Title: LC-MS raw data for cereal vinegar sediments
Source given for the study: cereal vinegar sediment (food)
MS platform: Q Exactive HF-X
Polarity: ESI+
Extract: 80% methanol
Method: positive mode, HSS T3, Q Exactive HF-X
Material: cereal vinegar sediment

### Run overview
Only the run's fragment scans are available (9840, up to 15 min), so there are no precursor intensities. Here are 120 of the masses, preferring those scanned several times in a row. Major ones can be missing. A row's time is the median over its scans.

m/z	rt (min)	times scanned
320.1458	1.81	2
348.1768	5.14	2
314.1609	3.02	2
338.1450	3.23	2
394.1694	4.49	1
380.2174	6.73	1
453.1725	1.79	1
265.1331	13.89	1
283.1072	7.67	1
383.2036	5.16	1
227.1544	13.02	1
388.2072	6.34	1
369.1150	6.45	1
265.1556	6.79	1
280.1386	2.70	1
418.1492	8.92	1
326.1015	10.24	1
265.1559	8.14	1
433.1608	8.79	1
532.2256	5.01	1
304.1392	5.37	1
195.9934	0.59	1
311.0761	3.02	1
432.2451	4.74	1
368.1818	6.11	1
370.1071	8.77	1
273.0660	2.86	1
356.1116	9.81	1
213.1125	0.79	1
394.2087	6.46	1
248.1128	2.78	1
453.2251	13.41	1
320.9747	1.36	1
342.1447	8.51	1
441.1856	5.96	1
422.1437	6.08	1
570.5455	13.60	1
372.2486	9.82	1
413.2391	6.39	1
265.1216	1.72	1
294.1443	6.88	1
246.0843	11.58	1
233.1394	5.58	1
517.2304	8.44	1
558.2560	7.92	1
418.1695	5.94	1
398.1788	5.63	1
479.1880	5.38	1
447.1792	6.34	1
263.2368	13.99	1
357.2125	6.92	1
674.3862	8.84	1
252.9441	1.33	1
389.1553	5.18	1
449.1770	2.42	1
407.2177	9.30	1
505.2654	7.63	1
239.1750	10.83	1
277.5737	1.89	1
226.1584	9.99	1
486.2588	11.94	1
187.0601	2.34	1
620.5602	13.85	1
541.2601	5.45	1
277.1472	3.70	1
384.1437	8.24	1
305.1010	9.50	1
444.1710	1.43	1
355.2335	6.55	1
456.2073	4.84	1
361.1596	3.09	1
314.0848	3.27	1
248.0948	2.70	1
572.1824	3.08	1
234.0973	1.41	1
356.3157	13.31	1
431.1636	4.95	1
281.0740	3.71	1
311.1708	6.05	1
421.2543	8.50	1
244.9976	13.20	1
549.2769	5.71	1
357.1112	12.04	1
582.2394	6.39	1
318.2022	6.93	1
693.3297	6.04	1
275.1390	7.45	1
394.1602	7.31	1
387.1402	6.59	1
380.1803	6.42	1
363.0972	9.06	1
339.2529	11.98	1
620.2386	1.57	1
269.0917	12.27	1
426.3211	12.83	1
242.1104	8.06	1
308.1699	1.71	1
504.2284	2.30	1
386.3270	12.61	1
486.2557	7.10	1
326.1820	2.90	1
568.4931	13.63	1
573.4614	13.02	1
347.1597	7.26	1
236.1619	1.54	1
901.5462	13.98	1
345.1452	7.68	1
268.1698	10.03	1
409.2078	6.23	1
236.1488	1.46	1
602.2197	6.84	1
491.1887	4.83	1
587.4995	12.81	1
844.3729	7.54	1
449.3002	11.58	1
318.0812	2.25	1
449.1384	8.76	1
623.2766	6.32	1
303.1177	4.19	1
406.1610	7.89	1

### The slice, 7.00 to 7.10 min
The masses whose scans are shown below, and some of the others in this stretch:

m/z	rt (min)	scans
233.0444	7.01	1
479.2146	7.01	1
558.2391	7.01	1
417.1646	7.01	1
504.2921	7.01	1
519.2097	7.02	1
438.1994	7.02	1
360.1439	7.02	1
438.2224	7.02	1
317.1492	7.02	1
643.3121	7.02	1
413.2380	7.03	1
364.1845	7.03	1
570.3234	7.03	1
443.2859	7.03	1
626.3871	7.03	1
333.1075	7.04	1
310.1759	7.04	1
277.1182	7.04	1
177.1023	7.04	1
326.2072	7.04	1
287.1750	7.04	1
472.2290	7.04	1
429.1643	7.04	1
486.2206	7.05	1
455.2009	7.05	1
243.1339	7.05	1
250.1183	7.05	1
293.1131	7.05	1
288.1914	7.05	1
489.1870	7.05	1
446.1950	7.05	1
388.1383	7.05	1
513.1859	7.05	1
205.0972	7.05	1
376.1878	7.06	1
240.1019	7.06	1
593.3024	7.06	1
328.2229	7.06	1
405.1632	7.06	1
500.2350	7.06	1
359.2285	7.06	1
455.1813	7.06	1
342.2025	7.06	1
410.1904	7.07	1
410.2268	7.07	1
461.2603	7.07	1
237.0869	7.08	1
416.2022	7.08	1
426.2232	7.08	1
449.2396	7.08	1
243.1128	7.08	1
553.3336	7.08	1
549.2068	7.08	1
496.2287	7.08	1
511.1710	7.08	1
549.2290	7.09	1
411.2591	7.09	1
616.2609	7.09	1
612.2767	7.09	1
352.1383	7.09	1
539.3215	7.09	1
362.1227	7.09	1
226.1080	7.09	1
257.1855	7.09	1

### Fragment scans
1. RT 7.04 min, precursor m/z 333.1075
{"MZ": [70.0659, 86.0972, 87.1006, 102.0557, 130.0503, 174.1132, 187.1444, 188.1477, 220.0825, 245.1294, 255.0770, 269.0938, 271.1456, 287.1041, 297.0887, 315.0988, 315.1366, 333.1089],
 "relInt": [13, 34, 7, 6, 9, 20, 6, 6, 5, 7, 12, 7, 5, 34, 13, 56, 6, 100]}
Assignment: Formula C16H16N2O6 ([M+H]+), rings plus double bonds: 10. No structure assigned.
Annotated peaks: m/z 333.1089 precursor; m/z 315.0988 C16H15N2O5+ (H2O lost); m/z 297.0887 C16H13N2O4+ (2 H2O lost); m/z 287.1041 C15H15N2O4+ (CH2O2 lost); m/z 269.0938 C15H13N2O3+ (CH2O2 + H2O lost); m/z 255.0770 C14H11N2O3+ (C2H6O3 lost); m/z 245.1294 C14H17N2O2+ (C2O4 lost); m/z 130.0503 C5H8NO3+; m/z 102.0557 C4H8NO2+; m/z 70.0659 C4H8N+

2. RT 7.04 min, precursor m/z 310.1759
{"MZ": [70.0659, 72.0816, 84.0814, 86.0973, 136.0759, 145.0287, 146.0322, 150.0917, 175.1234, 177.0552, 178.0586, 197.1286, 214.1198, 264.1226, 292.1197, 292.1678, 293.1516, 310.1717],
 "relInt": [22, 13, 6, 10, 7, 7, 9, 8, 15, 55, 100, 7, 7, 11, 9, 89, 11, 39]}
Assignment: Ion formula probably C15H24N3O4+.
Annotated peaks: m/z 293.1516 C15H21N2O4+ (NH3 lost); m/z 292.1678 C15H22N3O3+ (H2O lost); m/z 214.1198 C9H16N3O3+ (C6H8O lost); m/z 197.1286 C10H17N2O2+ (C5H7NO2 lost); m/z 177.0552 C10H9O3+ (C5H15N3O lost); m/z 175.1234 C11H15N2+ (C4H9NO4 lost); m/z 150.0917 C9H12NO+ (C6H12N2O3 lost); m/z 145.0287 C9H5O2+; m/z 136.0759 C8H10NO+ (C7H14N2O3 lost); m/z 86.0973 C5H12N+; m/z 84.0814 C5H10N+; m/z 72.0816 C4H10N+; m/z 70.0659 C4H8N+

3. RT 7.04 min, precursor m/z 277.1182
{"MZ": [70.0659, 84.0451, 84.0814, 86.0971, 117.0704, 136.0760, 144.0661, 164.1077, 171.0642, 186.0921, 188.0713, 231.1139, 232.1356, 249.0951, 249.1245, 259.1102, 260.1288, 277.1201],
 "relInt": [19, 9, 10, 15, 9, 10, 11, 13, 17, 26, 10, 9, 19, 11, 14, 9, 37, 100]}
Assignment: Likely formula C14H16N2O4 ([M+H]+, ion C14H17N2O4+).
Annotated peaks: m/z 277.1201 precursor; m/z 249.1245 C13H17N2O3+ (CO lost); m/z 231.1139 C13H15N2O2+ (CH2O2 lost); m/z 188.0713 C11H10NO2+ (C3H7NO2 lost); m/z 186.0921 C12H12NO+ (C2H5NO3 lost); m/z 164.1077 C10H14NO+ (C4H3NO3 lost); m/z 144.0661 C6H10NO3+ (C8H7NO lost); m/z 136.0760 C8H10NO+ (C6H7NO3 lost); m/z 117.0704 C9H9+ (C5H8N2O4 lost); m/z 86.0971 C5H12N+ (C9H5NO4 lost); m/z 84.0814 C5H10N+ (C9H7NO4 lost); m/z 84.0451 C4H6NO+ (C10H11NO3 lost); m/z 70.0659 C4H8N+

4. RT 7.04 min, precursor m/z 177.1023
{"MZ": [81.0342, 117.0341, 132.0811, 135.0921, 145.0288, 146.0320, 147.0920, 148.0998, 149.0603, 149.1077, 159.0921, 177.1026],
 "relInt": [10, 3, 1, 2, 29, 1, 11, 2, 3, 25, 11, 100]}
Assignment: Likely formula C10H12N2O ([M+H]+, ion C10H13N2O+).
Annotated peaks: m/z 177.1026 precursor; m/z 159.0921 C10H11N2+ (H2O lost); m/z 149.1077 C9H13N2+ (CO lost); m/z 147.0920 C9H11N2+ (CH2O lost); m/z 135.0921 C8H11N2+ (C2H2O lost); m/z 117.0341 C8H5O+ (C2H8N2 lost); m/z 81.0342 C5H5O+ (C5H8N2 lost)

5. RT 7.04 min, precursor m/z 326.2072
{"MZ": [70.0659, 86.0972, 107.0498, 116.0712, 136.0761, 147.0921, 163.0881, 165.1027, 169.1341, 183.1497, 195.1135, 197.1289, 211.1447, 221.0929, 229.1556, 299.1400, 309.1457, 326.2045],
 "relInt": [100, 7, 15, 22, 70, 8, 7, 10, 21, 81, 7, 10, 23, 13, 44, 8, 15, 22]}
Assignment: Likely formula C16H27N3O4 ([M+H]+, ion C16H28N3O4+).
Ranked candidates for C16H27N3O4 [M+H]+: 13% Ile-Pro-Pro, CCC(C)C(N)C(=O)N1CCCC1C(=O)N1CCCC1C(=O)O; 9% Pro-Ile-Pro, CCC(C)C(NC(=O)C1CCCN1)C(=O)N1CCCC1C(=O)O; 7% Leu-Pro-Pro, CC(C)CC(N)C(=O)N1CCCC1C(=O)N1CCCC1C(=O)O; 6% Pro-Leu-Pro, CC(C)CC(NC(=O)C1CCCN1)C(=O)N1CCCC1C(=O)O; 65% not listed
Annotated peaks: m/z 229.1556 C11H21N2O3+ (C5H7NO lost); m/z 211.1447 C11H19N2O2+ (C5H9NO2 lost); m/z 197.1289 C10H17N2O2+ (C6H11NO2 lost); m/z 195.1135 C10H15N2O2+ (C6H13NO2 lost); m/z 183.1497 C10H19N2O+ (C6H9NO3 lost); m/z 169.1341 C9H17N2O+ (C7H11NO3 lost); m/z 165.1027 C9H13N2O+ (C7H15NO3 lost); m/z 163.0881 C9H11N2O+ (C7H17NO3 lost); m/z 147.0921 C9H11N2+ (C7H17NO4 lost); m/z 136.0761 C8H10NO+ (C8H18N2O3 lost); m/z 116.0712 C5H10NO2+; m/z 107.0498 C7H7O+; m/z 86.0972 C5H12N+; m/z 70.0659 C4H8N+

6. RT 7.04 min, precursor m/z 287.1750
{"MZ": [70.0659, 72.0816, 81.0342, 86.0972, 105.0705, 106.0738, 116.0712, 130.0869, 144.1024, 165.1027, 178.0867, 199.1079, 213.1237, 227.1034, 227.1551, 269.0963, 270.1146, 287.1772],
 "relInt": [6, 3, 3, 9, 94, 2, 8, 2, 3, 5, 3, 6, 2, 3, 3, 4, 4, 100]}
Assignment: Ion formula probably C17H23N2O2+.
Annotated peaks: m/z 287.1772 precursor; m/z 165.1027 C9H13N2O+ (C8H10O lost); m/z 116.0712 C5H10NO2+ (C12H13N lost); m/z 105.0705 C8H9+ (C9H14N2O2 lost); m/z 86.0972 C5H12N+; m/z 70.0659 C4H8N+

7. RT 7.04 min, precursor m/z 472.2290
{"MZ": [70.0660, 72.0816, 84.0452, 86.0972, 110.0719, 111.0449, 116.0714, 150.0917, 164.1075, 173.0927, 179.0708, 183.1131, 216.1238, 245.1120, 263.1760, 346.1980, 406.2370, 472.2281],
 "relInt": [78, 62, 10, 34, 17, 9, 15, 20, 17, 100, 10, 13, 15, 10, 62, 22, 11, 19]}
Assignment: Small ions: 173.0927 C7H13N2O3+, 164.1075 C10H14NO+, 150.0917 C9H12NO+, 116.0714 C5H10NO2+, 111.0449 C6H7O2+, 110.0719 C5H8N3+, 86.0972 C5H12N+, 84.0452 C4H6NO+, 72.0816 C4H10N+, 70.0660 C4H8N+.

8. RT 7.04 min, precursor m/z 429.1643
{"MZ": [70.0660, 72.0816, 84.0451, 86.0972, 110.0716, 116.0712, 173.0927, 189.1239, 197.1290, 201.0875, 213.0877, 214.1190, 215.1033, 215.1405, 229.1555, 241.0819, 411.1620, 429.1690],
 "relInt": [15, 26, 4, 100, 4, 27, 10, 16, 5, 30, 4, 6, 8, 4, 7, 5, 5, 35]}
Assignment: Small ions: 173.0927 C7H13N2O3+, 116.0712 C5H10NO2+, 86.0972 C5H12N+, 72.0816 C4H10N+, 70.0660 C4H8N+.

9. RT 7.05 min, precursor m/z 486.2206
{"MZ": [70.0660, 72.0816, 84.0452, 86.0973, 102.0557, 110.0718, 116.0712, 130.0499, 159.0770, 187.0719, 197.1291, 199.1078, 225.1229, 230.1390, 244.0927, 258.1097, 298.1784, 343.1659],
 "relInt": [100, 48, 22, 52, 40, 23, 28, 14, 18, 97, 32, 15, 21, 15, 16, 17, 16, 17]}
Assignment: Small ions: 159.0770 C6H11N2O3+, 130.0499 C5H8NO3+, 116.0712 C5H10NO2+, 110.0718 C5H8N3+, 102.0557 C4H8NO2+, 86.0973 C5H12N+, 84.0452 C4H6NO+, 72.0816 C4H10N+, 70.0660 C4H8N+.

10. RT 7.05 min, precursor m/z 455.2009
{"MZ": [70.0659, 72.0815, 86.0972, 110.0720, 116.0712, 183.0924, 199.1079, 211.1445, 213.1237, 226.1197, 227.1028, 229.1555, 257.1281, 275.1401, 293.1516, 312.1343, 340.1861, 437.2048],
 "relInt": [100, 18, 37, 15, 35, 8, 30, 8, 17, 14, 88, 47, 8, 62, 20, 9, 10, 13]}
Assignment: Mass differences fit C6H12O6 to 275.1401. Small ions: 116.0712 C5H10NO2+, 110.0720 C5H8N3+, 86.0972 C5H12N+, 72.0815 C4H10N+, 70.0659 C4H8N+.

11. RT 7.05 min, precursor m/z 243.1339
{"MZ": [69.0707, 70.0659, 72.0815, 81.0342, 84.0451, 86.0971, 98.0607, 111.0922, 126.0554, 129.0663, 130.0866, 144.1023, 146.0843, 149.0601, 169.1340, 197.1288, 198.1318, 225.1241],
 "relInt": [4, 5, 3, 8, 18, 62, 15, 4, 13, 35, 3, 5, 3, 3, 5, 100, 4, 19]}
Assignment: Ion formula C11H19N2O4+; adduct and structure open. Likely class: Carboxylic acids and derivatives. Possibly formed in the source.
Annotated peaks: m/z 225.1241 C11H17N2O3+ (H2O lost); m/z 197.1288 C10H17N2O2+ (CH2O2 lost); m/z 169.1340 C9H17N2O+ (C2H2O3 lost); m/z 144.1023 C7H14NO2+ (C4H5NO2 lost); m/z 129.0663 C5H9N2O2+ (C6H10O2 lost); m/z 126.0554 C6H8NO2+ (C5H11NO2 lost); m/z 98.0607 C5H8NO+ (C6H11NO3 lost); m/z 86.0971 C5H12N+ (C6H7NO4 lost); m/z 84.0451 C4H6NO+ (C7H13NO3 lost); m/z 81.0342 C5H5O+ (C6H14N2O3 lost); m/z 70.0659 C4H8N+ (C7H11NO4 lost); m/z 69.0707 C5H9+ (C6H10N2O4 lost)

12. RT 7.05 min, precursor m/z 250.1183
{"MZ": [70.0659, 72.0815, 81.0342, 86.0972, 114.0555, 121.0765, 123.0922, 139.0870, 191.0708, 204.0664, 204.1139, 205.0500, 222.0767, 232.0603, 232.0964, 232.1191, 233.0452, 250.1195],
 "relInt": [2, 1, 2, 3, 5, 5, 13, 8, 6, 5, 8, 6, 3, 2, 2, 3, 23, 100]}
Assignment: Ion formula probably C12H16N3O3+.
Annotated peaks: m/z 250.1195 precursor; m/z 204.1139 C11H14N3O+ (CH2O2 lost); m/z 204.0664 C11H10NO3+ (CH6N2 lost); m/z 191.0708 C11H11O3+ (CH5N3 lost); m/z 139.0870 C7H11N2O+ (C5H5NO2 lost); m/z 123.0922 C7H11N2+ (C5H5NO3 lost); m/z 121.0765 C7H9N2+ (C5H7NO3 lost); m/z 114.0555 C5H8NO2+ (C7H8N2O lost); m/z 86.0972 C5H12N+ (C7H4N2O3 lost); m/z 81.0342 C5H5O+ (C7H11N3O2 lost); m/z 72.0815 C4H10N+ (C8H6N2O3 lost); m/z 70.0659 C4H8N+ (C8H8N2O3 lost)

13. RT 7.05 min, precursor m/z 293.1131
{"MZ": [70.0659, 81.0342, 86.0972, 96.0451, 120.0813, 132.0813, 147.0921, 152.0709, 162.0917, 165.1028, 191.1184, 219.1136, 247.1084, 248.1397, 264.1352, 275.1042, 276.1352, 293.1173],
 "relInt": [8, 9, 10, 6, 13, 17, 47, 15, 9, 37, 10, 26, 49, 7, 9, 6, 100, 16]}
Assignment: Ion formula probably C14H17N2O5+.
Annotated peaks: m/z 293.1173 precursor; m/z 275.1042 C14H15N2O4+ (H2O lost); m/z 247.1084 C13H15N2O3+ (CH2O2 lost); m/z 219.1136 C12H15N2O2+ (C2H2O3 lost); m/z 191.1184 C11H15N2O+ (C3H2O4 lost); m/z 165.1028 C9H13N2O+ (C5H4O4 lost); m/z 162.0917 C10H12NO+ (C4H5NO4 lost); m/z 152.0709 C8H10NO2+ (C6H7NO3 lost); m/z 147.0921 C9H11N2+ (C5H6O5 lost); m/z 132.0813 C9H10N+ (C5H7NO5 lost); m/z 120.0813 C8H10N+ (C6H7NO5 lost); m/z 96.0451 C5H6NO+ (C9H11NO4 lost); m/z 86.0972 C5H12N+; m/z 81.0342 C5H5O+; m/z 70.0659 C4H8N+

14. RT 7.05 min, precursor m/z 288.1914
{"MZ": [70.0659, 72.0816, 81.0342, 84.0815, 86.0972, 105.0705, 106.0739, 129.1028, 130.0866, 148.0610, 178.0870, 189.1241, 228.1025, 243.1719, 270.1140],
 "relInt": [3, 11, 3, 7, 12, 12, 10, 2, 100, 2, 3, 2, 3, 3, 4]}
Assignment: Ion formula probably C13H26N3O4+. Likely class: Carboxylic acids and derivatives.
Annotated peaks: m/z 130.0866 C6H12NO2+ (C7H14N2O2 lost); m/z 105.0705 C8H9+; m/z 86.0972 C5H12N+; m/z 84.0815 C5H10N+; m/z 72.0816 C4H10N+

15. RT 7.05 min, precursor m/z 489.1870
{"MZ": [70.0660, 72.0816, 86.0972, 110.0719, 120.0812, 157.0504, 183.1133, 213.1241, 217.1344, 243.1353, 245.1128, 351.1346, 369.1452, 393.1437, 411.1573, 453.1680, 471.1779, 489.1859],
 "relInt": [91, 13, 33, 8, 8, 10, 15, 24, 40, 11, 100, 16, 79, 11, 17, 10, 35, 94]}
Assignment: Mass differences fit H2O to 471.1779. Small ions: 157.0504 C7H9O4+, 120.0812 C8H10N+, 110.0719 C5H8N3+, 86.0972 C5H12N+, 72.0816 C4H10N+, 70.0660 C4H8N+.

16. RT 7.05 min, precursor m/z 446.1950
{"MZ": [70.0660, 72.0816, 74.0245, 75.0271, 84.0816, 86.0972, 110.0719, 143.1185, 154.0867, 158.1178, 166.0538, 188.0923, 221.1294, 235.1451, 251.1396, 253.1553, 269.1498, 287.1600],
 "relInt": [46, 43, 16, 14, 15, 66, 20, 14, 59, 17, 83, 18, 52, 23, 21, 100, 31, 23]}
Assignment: Candidate ion formulas, none certain: C19H32N3O7S+ 0.38; C21H29N5O4P+ 0.08. Small ions: 158.1178 C8H16NO2+, 154.0867 C8H12NO2+, 143.1185 C7H15N2O+, 110.0719 C5H8N3+, 86.0972 C5H12N+, 84.0816 C5H10N+, 74.0245 C2H4NO2+, 72.0816 C4H10N+, 70.0660 C4H8N+.

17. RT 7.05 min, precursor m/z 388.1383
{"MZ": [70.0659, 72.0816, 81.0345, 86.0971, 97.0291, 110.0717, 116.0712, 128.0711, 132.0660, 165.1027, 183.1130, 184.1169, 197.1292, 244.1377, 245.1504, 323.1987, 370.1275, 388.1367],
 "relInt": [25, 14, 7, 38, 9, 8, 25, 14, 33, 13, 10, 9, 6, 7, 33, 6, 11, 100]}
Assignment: Small ions: 165.1027 C9H13N2O+, 132.0660 C5H10NO3+, 128.0711 C6H10NO2+, 116.0712 C5H10NO2+, 110.0717 C5H8N3+, 97.0291 C5H5O2+, 86.0971 C5H12N+, 72.0816 C4H10N+, 70.0659 C4H8N+.

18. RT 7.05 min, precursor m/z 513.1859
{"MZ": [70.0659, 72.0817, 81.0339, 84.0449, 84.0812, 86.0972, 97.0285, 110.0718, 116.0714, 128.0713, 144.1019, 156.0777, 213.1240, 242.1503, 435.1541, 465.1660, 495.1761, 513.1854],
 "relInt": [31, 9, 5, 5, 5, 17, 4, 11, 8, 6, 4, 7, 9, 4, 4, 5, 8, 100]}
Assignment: Small ions: 156.0777 C6H10N3O2+, 128.0713 C6H10NO2+, 116.0714 C5H10NO2+, 110.0718 C5H8N3+, 97.0285 C5H5O2+, 86.0972 C5H12N+, 84.0812 C5H10N+, 84.0449 C4H6NO+, 81.0339 C5H5O+, 70.0659 C4H8N+.

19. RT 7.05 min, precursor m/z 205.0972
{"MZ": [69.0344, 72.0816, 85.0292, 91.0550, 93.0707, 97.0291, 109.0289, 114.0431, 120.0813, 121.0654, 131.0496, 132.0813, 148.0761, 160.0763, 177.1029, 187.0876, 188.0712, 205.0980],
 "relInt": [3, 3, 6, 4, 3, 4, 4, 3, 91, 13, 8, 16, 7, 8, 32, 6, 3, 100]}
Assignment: Tentatively O=C1CNC(=O)C(Cc2ccccc2)N1 or a related isomer (C11H12N2O2, [M+H]+). Likely class: Carboxylic acids and derivatives.
Annotated peaks: m/z 205.0980 precursor; m/z 187.0876 C11H11N2O+ (H2O lost); m/z 177.1029 C10H13N2O+ (CO lost); m/z 160.0763 C10H10NO+ (CH3NO lost); m/z 148.0761 C9H10NO+ (C2H3NO lost); m/z 132.0813 C9H10N+ (C2H3NO2 lost); m/z 131.0496 C9H7O+ (C2H6N2O lost); m/z 121.0654 C8H9O+ (C3H4N2O lost); m/z 120.0813 C8H10N+ (C3H3NO2 lost); m/z 109.0289 C6H5O2+ (C5H8N2 lost); m/z 97.0291 C5H5O2+ (C6H8N2 lost); m/z 85.0292 C4H5O2+ (C7H8N2 lost)

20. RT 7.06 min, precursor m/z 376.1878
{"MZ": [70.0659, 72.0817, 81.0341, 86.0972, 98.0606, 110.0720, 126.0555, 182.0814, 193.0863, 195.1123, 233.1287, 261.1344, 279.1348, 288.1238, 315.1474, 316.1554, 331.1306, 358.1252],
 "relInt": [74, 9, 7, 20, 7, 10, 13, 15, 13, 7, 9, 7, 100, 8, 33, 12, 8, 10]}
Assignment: Small ions: 126.0555 C6H8NO2+, 110.0720 C5H8N3+, 98.0606 C5H8NO+, 86.0972 C5H12N+, 81.0341 C5H5O+, 72.0817 C4H10N+, 70.0659 C4H8N+.

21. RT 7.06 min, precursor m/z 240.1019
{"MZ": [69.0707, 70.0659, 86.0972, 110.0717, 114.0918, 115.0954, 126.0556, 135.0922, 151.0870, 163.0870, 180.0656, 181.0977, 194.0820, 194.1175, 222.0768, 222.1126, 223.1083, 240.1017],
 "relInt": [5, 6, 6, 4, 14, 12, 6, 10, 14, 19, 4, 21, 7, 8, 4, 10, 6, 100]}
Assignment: Ion formula C15H14NO2+; adduct and structure open. This ion alone may not settle the call.

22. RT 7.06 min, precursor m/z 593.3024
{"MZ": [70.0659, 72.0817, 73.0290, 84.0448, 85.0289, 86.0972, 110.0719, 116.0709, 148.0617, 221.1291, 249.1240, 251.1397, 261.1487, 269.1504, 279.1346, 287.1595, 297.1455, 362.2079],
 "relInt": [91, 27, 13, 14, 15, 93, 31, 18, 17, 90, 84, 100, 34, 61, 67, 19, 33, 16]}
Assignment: Small ions: 116.0709 C5H10NO2+, 110.0719 C5H8N3+, 86.0972 C5H12N+, 85.0289 C4H5O2+, 84.0448 C4H6NO+, 73.0290 C3H5O2+, 72.0817 C4H10N+, 70.0659 C4H8N+.

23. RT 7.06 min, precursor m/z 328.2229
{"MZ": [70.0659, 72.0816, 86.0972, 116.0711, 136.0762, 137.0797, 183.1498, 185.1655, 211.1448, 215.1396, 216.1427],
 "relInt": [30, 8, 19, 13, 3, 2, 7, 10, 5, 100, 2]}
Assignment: Likely formula C16H29N3O4 ([M+H]+, ion C16H30N3O4+).
Ranked candidates for C16H29N3O4 [M+H]+: 28% Ile-Pro-Val, CCC(C)C(N)C(=O)N1CCCC1C(=O)NC(C(=O)O)C(C)C; 10% Leu-Pro-Val, CC(C)CC(N)C(=O)N1CCCC1C(=O)NC(C(=O)O)C(C)C; 3% CCC(C)C(NC(=O)C1CCCN1C(=O)C(N)C(C)C)C(=O)O; 59% not listed
Annotated peaks: m/z 215.1396 C10H19N2O3+ (C6H11NO lost); m/z 211.1448 C11H19N2O2+ (C5H11NO2 lost); m/z 185.1655 C10H21N2O+ (C6H9NO3 lost); m/z 183.1498 C10H19N2O+ (C6H11NO3 lost); m/z 116.0711 C5H10NO2+; m/z 86.0972 C5H12N+; m/z 72.0816 C4H10N+; m/z 70.0659 C4H8N+

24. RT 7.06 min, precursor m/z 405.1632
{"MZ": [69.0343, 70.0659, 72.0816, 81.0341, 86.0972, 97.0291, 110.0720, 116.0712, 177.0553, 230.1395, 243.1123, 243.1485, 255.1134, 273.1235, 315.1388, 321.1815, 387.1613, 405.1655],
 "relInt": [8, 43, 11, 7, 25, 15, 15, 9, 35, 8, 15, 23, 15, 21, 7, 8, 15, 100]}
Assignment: Mass differences fit C5H8O4 to 273.1235, C6H10O5 to 243.1123. Small ions: 116.0712 C5H10NO2+, 110.0720 C5H8N3+, 97.0291 C5H5O2+, 86.0972 C5H12N+, 81.0341 C5H5O+, 72.0816 C4H10N+, 70.0659 C4H8N+, 69.0343 C4H5O+.

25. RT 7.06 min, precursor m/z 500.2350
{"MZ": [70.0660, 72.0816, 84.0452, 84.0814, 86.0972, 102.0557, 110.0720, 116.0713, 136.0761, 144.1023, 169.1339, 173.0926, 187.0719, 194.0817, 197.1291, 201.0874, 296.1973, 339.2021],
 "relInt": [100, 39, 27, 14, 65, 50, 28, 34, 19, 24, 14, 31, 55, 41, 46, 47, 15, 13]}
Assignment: Candidate ion formulas, none certain: C21H34N5O9+ 0.18. Small ions: 173.0926 C7H13N2O3+, 169.1339 C9H17N2O+, 144.1023 C7H14NO2+, 136.0761 C8H10NO+, 116.0713 C5H10NO2+, 110.0720 C5H8N3+, 102.0557 C4H8NO2+, 86.0972 C5H12N+, 84.0814 C5H10N+, 84.0452 C4H6NO+, 72.0816 C4H10N+, 70.0660 C4H8N+.

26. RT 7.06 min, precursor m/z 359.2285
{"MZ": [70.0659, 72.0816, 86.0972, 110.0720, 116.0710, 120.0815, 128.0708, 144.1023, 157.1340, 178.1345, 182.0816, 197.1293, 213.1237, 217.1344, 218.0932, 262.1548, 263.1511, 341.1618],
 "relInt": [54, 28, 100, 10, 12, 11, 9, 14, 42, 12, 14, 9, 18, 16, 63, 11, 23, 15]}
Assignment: Ion formula probably C16H31N4O5+. This scan alone may not settle the call.
Ranked candidates for C16H30N4O5 [M+H]+: 13% CC(C)CC(N)C(=O)NC(C)C(=O)NCC(=O)NC(C(=O)O)C(C)C; 87% not listed
Annotated peaks: m/z 263.1511 C13H19N4O2+; m/z 217.1344 C13H17N2O+; m/z 213.1237 C10H17N2O3+ (C6H14N2O2 lost); m/z 197.1293 C10H17N2O2+ (C6H14N2O3 lost); m/z 182.0816 C9H12NO3+ (C7H19N3O2 lost); m/z 178.1345 C10H16N3+ (C6H15NO5 lost); m/z 157.1340 C8H17N2O+; m/z 144.1023 C7H14NO2+; m/z 128.0708 C6H10NO2+; m/z 120.0815 C8H10N+; m/z 116.0710 C5H10NO2+; m/z 110.0720 C5H8N3+; m/z 86.0972 C5H12N+; m/z 72.0816 C4H10N+; m/z 70.0659 C4H8N+

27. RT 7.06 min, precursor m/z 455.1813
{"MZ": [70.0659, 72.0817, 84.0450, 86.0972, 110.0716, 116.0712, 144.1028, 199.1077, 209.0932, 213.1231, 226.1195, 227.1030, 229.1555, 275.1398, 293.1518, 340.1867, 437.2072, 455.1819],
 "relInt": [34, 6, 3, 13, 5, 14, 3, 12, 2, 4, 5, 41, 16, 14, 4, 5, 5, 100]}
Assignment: Small ions: 144.1028 C7H14NO2+, 116.0712 C5H10NO2+, 110.0716 C5H8N3+, 86.0972 C5H12N+, 84.0450 C4H6NO+, 70.0659 C4H8N+.

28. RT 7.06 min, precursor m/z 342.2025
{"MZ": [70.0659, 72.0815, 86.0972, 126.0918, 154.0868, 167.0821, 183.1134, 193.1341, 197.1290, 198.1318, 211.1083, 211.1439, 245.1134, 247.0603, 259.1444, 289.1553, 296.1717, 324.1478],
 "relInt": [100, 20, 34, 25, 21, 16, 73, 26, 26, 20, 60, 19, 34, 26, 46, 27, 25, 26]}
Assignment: Ion formula probably C16H28N3O5+. This ion alone may not settle the call.
Annotated peaks: m/z 289.1553 C16H21N2O3+ (2 H2O + NH3 lost); m/z 259.1444 C15H19N2O2+; m/z 245.1134 C10H17N2O5+ (C6H11N lost); m/z 211.1083 C10H15N2O3+ (C6H13NO2 lost); m/z 197.1290 C10H17N2O2+ (C6H11NO3 lost); m/z 193.1341 C11H17N2O+ (C5H11NO4 lost); m/z 183.1134 C9H15N2O2+ (C7H13NO3 lost); m/z 167.0821 C8H11N2O2+ (C8H17NO3 lost); m/z 154.0868 C8H12NO2+ (C8H16N2O3 lost); m/z 126.0918 C7H12NO+; m/z 86.0972 C5H12N+; m/z 72.0815 C4H10N+; m/z 70.0659 C4H8N+

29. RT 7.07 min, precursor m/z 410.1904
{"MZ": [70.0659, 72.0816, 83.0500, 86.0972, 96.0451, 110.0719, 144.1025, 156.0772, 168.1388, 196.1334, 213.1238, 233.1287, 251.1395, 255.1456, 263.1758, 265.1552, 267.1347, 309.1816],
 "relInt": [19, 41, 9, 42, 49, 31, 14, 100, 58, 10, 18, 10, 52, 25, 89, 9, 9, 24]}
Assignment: Ion formula probably C17H29N3NaO7+. This ion alone may not settle the call.
Annotated peaks: m/z 309.1816 C16H25N2O4+ (CH4NNaO3 lost); m/z 267.1347 C13H19N2O4+ (C4H10NNaO3 lost); m/z 265.1552 C14H21N2O3+ (C3H8NNaO4 lost); m/z 263.1758 C15H23N2O2+ (C2H6NNaO5 lost); m/z 255.1456 C10H23O7+ (C7H6N3Na lost); m/z 251.1395 C13H19N2O3+ (C4H10NNaO4 lost); m/z 233.1287 C13H17N2O2+; m/z 213.1238 C10H17N2O3+ (C7H12NNaO4 lost); m/z 196.1334 C11H18NO2+; m/z 168.1388 C10H18NO+; m/z 156.0772 C6H10N3O2+; m/z 144.1025 C7H14NO2+; m/z 110.0719 C5H8N3+; m/z 96.0451 C5H6NO+; m/z 86.0972 C5H12N+; m/z 83.0500 C5H7O+; m/z 72.0816 C4H10N+; m/z 70.0659 C4H8N+

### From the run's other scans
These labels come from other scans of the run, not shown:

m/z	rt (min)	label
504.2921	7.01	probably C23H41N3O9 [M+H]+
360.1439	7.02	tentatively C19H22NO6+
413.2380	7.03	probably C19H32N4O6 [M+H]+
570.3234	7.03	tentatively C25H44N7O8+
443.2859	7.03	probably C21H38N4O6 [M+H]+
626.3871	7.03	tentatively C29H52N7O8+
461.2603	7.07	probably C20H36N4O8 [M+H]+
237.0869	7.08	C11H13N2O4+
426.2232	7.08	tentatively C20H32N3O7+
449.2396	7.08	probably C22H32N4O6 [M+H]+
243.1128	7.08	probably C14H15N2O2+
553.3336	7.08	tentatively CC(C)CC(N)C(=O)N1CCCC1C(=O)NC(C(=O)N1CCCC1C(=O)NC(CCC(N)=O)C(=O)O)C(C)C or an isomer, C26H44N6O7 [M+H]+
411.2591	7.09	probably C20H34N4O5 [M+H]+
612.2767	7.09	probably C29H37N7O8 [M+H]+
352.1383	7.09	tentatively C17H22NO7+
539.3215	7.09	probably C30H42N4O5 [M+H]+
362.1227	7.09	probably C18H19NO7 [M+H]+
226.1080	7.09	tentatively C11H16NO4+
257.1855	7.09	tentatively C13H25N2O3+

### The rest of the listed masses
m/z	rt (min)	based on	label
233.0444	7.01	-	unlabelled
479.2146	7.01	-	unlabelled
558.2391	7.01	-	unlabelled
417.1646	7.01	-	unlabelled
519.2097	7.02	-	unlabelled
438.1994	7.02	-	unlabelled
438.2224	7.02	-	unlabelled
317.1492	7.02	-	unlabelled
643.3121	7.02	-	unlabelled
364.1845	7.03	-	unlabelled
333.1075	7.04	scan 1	probably C16H16N2O6 [M+H]+
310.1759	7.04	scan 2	tentatively C15H24N3O4+
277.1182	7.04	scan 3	probably C14H16N2O4 [M+H]+
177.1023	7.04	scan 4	probably C10H12N2O [M+H]+
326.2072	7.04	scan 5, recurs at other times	probably C16H27N3O4 [M+H]+ (perhaps background, or a peak's tail)
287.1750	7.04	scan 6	tentatively C17H23N2O2+
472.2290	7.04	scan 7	unlabelled
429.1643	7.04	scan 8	unlabelled
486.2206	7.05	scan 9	unlabelled
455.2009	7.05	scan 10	unlabelled
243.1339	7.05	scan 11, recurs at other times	C11H19N2O4+ (perhaps background, or a peak's tail)
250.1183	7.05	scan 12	tentatively C12H16N3O3+
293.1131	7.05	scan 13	tentatively C14H17N2O5+
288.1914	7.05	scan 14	tentatively C13H26N3O4+
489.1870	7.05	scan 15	unlabelled
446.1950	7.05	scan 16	unlabelled
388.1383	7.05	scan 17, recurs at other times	unlabelled (perhaps background, or a peak's tail)
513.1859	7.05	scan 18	unlabelled
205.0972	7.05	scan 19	tentatively O=C1CNC(=O)C(Cc2ccccc2)N1 or an isomer, C11H12N2O2 [M+H]+
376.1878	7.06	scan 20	unlabelled
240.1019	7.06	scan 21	probably C15H14NO2+
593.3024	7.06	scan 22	unlabelled
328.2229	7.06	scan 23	probably C16H29N3O4 [M+H]+
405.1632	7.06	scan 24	unlabelled
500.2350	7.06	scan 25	unlabelled
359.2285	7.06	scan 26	tentatively C16H31N4O5+
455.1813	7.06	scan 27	unlabelled
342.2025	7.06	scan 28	tentatively C16H28N3O5+
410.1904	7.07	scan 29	tentatively C17H29N3NaO7+
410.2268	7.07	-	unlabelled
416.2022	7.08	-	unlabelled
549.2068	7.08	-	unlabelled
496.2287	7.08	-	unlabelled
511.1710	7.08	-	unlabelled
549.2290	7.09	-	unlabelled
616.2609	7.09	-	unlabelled